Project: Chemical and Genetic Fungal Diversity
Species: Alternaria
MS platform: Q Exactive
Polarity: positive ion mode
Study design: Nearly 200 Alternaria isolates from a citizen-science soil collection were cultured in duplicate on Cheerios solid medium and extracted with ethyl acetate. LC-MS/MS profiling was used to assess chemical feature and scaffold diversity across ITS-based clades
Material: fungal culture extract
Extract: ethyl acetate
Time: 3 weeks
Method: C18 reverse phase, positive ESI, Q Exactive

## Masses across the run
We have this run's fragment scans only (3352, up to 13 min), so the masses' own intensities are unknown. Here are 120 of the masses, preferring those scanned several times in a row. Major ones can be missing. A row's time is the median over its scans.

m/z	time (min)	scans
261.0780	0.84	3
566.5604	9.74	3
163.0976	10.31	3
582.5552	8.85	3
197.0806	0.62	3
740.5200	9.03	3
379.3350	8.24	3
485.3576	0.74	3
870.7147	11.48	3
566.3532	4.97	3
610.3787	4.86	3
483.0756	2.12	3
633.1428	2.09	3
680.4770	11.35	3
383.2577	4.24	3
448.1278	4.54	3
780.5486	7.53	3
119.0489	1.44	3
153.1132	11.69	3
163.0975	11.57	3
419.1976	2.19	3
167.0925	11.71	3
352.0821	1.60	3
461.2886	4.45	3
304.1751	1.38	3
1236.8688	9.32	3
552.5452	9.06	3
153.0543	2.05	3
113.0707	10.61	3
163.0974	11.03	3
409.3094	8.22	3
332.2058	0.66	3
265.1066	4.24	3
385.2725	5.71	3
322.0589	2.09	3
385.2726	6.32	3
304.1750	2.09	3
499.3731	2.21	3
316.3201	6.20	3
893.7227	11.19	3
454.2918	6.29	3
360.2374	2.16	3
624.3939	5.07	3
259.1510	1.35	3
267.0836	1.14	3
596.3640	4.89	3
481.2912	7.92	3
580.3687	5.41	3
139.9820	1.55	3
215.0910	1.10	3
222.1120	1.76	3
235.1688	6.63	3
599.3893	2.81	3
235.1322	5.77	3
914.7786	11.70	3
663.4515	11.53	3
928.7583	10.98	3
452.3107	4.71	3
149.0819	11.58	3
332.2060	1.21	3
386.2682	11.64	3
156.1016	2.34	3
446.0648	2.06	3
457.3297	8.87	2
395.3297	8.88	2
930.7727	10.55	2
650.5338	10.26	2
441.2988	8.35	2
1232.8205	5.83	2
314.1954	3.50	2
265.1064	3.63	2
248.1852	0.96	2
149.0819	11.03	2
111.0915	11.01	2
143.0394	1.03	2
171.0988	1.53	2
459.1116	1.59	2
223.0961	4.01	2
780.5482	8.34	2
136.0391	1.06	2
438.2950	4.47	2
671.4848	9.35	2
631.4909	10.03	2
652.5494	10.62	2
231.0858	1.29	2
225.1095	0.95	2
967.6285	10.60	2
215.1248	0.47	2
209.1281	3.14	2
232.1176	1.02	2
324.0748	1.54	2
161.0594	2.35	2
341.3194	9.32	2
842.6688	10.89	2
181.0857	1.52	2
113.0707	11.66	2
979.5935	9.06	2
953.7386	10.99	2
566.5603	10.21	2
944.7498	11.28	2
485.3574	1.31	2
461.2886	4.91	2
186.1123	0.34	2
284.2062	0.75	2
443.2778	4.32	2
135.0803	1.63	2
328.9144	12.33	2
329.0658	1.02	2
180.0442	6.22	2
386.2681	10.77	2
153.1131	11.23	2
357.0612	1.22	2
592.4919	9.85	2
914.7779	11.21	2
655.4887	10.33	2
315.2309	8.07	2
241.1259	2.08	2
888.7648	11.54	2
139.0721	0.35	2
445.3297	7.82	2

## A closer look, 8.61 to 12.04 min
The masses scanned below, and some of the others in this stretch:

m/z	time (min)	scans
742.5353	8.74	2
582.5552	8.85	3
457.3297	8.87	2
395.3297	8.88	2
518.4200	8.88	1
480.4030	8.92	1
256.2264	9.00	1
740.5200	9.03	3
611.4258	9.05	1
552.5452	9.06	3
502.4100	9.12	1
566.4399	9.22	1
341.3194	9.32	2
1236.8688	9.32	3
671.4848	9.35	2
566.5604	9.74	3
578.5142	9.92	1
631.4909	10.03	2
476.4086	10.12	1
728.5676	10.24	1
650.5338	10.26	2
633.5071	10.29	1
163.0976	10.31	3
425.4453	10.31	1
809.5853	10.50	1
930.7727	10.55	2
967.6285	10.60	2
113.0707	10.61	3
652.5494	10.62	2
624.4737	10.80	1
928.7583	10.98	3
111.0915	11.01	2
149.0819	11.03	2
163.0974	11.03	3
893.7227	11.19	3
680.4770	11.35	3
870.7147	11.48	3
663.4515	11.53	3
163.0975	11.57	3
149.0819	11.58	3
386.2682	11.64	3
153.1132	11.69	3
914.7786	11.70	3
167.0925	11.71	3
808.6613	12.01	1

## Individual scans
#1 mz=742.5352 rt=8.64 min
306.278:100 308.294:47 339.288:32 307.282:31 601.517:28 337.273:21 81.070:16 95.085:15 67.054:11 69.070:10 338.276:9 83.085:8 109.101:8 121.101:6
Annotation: Likely formula C41H76NO8P ([M+H]+, ion C41H77NO8P+). Confidence 0.98. Likely class: Glycerophospholipids.
Peak formulas, by exact mass: 67.054 C5H7+; 69.070 C5H9+; 81.070 C6H9+; 83.085 C6H11+; 95.085 C7H11+; 109.101 C8H13+; 121.101 C9H13+; 306.278 C20H36NO+; 308.294 C20H38NO+; 337.273 C21H37O3+; 339.288 C21H39O3+; 601.517 C39H69O4+

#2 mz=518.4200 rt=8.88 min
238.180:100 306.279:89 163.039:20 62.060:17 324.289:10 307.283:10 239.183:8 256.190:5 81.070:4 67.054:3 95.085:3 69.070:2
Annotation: Tentative formulas, best first: C32H56NO4+, score 0.74. Assuming C32H56NO4+: assigned ions: 324.289 C20H38NO2+, 306.279 C20H36NO+, 256.190 C14H26NO3+, 238.180 C14H24NO2+, 163.039 C9H7O3+, 81.070 C6H9+.

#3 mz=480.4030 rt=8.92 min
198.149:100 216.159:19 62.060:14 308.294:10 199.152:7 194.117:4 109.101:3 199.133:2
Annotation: Tentative composition C29H54NO4+. Confidence 0.84.
Peak formulas, by exact mass: 62.060 C2H8NO+; 198.149 C11H20NO2+; 216.159 C11H22NO3+; 308.294 C20H38NO+

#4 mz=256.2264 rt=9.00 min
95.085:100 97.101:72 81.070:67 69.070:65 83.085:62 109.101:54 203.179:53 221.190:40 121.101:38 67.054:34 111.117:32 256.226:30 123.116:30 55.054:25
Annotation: Ion formula C15H30NO2+; adduct and structure open. Confidence 1.00.
Peak formulas, by exact mass: 55.054 C4H7+; 67.054 C5H7+; 69.070 C5H9+; 81.070 C6H9+; 83.085 C6H11+; 95.085 C7H11+; 97.101 C7H13+; 109.101 C8H13+; 111.117 C8H15+; 121.101 C9H13+; 123.116 C9H15+; 203.179 C15H23+ (loss of 2 H2O + NH3); 221.190 C15H25O+ (loss of H2O + NH3); 256.226 C15H30NO2+ precursor

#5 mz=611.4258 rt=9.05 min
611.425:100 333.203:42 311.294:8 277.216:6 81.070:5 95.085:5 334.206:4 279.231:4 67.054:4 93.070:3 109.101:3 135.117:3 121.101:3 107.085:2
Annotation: Ion formula C36H60NaO6+; adduct and structure open. Another ion of the same compound would help confirm this. Confidence 0.93.
Peak formulas, by exact mass: 67.054 C5H7+; 81.070 C6H9+; 93.070 C7H9+; 95.085 C7H11+; 107.085 C8H11+; 109.101 C8H13+; 121.101 C9H13+; 135.117 C10H15+; 277.216 C18H29O2+; 279.231 C18H31O2+; 311.294 C20H39O2+; 333.203 C18H30NaO4+; 611.425 C36H60NaO6+ precursor

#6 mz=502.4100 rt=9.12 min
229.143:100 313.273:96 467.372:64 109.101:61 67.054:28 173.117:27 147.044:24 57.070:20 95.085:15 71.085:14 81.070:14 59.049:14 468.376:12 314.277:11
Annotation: Tentative composition C28H56NO6+.
Peak formulas, by exact mass: 57.070 C4H9+; 59.049 C3H7O+; 67.054 C5H7+; 71.085 C5H11+; 81.070 C6H9+; 95.085 C7H11+; 109.101 C8H13+; 147.044 C9H7O2+; 173.117 C9H17O3+; 229.143 C12H21O4+; 313.273 C19H37O3+; 467.372 C28H51O5+ (loss of H2O + NH3)

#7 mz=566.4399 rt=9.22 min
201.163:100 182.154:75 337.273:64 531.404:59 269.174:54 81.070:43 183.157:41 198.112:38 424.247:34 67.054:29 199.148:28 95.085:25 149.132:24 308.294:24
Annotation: Ion formula C33H60NO6+; adduct and structure open. Confidence 0.98.
Peak formulas, by exact mass: 67.054 C5H7+; 81.070 C6H9+; 95.085 C7H11+; 149.132 C11H17+; 182.154 C11H20NO+; 198.112 C10H16NO3+; 199.148 C15H19+; 201.163 C15H21+; 269.174 C15H25O4+; 308.294 C20H38NO+; 337.273 C21H37O3+; 531.404 C33H55O5+ (loss of H2O + NH3)

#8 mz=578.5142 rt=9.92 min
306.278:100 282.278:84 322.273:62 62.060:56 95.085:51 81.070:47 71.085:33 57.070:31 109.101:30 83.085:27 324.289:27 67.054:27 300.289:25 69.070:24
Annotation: Precursor ion composition C36H68NO4+; no structure assigned.
Peak formulas, by exact mass: 57.070 C4H9+; 62.060 C2H8NO+; 67.054 C5H7+; 69.070 C5H9+; 71.085 C5H11+; 81.070 C6H9+; 83.085 C6H11+; 95.085 C7H11+; 109.101 C8H13+; 282.278 C18H36NO+; 300.289 C18H38NO2+; 306.278 C20H36NO+; 322.273 C20H36NO2+; 324.289 C20H38NO2+

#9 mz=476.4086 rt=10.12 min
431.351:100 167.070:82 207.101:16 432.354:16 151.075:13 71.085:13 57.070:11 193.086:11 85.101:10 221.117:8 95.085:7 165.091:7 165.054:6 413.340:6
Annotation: Formula C30H53NO3 ([M+H]+), rings plus double bonds: 5. No structure assigned.
Peak formulas, by exact mass: 57.070 C4H9+; 71.085 C5H11+; 85.101 C6H13+; 95.085 C7H11+; 151.075 C9H11O2+; 165.054 C9H9O3+; 165.091 C10H13O2+; 167.070 C9H11O3+; 193.086 C11H13O3+; 207.101 C12H15O3+; 221.117 C13H17O3+; 413.340 C28H45O2+; 431.351 C28H47O3+ (loss of C2H7N)

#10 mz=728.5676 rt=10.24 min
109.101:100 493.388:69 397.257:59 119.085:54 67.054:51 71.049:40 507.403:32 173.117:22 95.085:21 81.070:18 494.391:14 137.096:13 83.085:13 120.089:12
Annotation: Likely formula C41H74O9 ([M+NH4]+, ion C41H78NO9+). Confidence 0.98.
Peak formulas, by exact mass: 67.054 C5H7+; 71.049 C4H7O+; 81.070 C6H9+; 83.085 C6H11+; 95.085 C7H11+; 109.101 C8H13+; 119.085 C9H11+; 137.096 C9H13O+; 173.117 C9H17O3+; 397.257 C22H37O6+; 493.388 C30H53O5+; 507.403 C31H55O5+

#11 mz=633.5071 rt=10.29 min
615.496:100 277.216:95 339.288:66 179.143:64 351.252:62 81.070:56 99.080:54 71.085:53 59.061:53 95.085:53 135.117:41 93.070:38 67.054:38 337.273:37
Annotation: Ion formula C39H69O6+; adduct and structure open. Confidence 0.94. Likely class: Glycerolipids.
Peak formulas, by exact mass: 67.054 C5H7+; 71.085 C5H11+; 81.070 C6H9+; 93.070 C7H9+; 95.085 C7H11+; 99.080 C6H11O+; 135.117 C10H15+; 179.143 C12H19O+; 277.216 C18H29O2+; 337.273 C21H37O3+; 339.288 C21H39O3+; 351.252 C21H35O4+; 615.496 C39H67O5+ (loss of H2O)

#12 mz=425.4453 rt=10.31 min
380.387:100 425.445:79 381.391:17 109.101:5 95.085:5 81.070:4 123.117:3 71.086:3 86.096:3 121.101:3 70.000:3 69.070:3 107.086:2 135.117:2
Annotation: Likely N-[3-(dimethylamino)propyl]docosanamide, CCCCCCCCCCCCCCCCCCCCCC(=O)NCCCN(C)C or a close isomer (C27H56N2O, [M+H]+). Confidence 0.71.
Peak formulas, by exact mass: 81.070 C6H9+; 95.085 C7H11+; 109.101 C8H13+; 380.387 C25H50NO+ (loss of C2H7N); 425.445 C27H57N2O+ precursor

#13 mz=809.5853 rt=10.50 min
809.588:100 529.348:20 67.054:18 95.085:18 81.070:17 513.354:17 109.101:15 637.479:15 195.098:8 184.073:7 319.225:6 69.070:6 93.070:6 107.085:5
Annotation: Small ions: 109.101 C8H13+, 107.085 C8H11+, 95.085 C7H11+, 93.070 C7H9+, 81.070 C6H9+, 69.070 C5H9+, 67.054 C5H7+.

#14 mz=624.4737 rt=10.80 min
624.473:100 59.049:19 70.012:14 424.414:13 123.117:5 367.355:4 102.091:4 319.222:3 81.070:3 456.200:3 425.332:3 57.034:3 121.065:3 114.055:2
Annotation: Likely formula C38H67NO3 ([M+K]+, ion C38H67KNO3+). Confidence 0.84. Likely class: Fatty Acyls. Another ion of the same compound would help confirm this.
Peak formulas, by exact mass: 57.034 C3H5O+; 59.049 C3H7O+; 81.070 C6H9+; 102.091 C5H12NO+; 114.055 C5H8NO2+; 121.065 C8H9O+; 123.117 C9H15+; 424.414 C27H54NO2+; 624.473 C38H67KNO3+ precursor

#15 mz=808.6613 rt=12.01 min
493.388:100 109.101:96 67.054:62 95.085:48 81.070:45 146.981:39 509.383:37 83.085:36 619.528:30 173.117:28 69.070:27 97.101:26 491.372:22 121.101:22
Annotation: Tentative composition C48H90NO8+.
Peak formulas, by exact mass: 67.054 C5H7+; 69.070 C5H9+; 81.070 C6H9+; 83.085 C6H11+; 95.085 C7H11+; 97.101 C7H13+; 109.101 C8H13+; 121.101 C9H13+; 173.117 C9H17O3+; 491.372 C30H51O5+; 493.388 C30H53O5+; 509.383 C30H53O6+; 619.528 C39H71O5+

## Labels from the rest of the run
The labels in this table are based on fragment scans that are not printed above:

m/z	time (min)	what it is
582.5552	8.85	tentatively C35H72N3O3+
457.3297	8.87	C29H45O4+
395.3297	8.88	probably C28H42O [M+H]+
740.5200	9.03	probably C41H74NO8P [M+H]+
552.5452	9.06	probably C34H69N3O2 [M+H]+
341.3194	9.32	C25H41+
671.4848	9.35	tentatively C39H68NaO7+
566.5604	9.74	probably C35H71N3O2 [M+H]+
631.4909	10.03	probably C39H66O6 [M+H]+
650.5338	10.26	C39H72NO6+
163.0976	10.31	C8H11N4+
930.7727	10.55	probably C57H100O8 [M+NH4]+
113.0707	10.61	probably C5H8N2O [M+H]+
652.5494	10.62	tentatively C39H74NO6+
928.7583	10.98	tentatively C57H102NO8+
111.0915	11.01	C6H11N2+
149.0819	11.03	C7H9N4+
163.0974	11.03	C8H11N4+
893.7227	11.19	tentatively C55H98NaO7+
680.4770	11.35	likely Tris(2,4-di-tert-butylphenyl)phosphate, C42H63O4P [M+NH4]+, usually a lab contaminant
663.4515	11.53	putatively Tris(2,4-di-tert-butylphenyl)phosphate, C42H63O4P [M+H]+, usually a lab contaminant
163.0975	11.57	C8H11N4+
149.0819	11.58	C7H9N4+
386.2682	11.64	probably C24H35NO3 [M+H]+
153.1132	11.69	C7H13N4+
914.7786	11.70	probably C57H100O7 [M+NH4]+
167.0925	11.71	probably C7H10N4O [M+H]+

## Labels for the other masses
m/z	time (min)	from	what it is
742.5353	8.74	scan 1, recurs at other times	probably C41H76NO8P [M+H]+ (perhaps background, or a peak's tail)
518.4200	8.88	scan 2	not assigned
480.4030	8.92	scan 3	tentatively C29H54NO4+
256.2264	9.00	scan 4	C15H30NO2+
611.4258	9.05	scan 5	probably C36H60NaO6+
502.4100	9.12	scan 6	tentatively C28H56NO6+
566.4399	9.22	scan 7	C33H60NO6+
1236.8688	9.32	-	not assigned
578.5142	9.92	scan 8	C36H68NO4+
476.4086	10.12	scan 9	probably C30H53NO3 [M+H]+
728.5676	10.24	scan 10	probably C41H74O9 [M+NH4]+
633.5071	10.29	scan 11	C39H69O6+
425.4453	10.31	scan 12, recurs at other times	likely N-[3-(dimethylamino)propyl]docosanamide or an isomer, C27H56N2O [M+H]+, usually a lab contaminant (perhaps background, or a peak's tail)
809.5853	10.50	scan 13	not assigned
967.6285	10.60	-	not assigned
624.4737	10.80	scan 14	probably C38H67NO3 [M+K]+
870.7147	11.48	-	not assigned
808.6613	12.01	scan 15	tentatively C48H90NO8+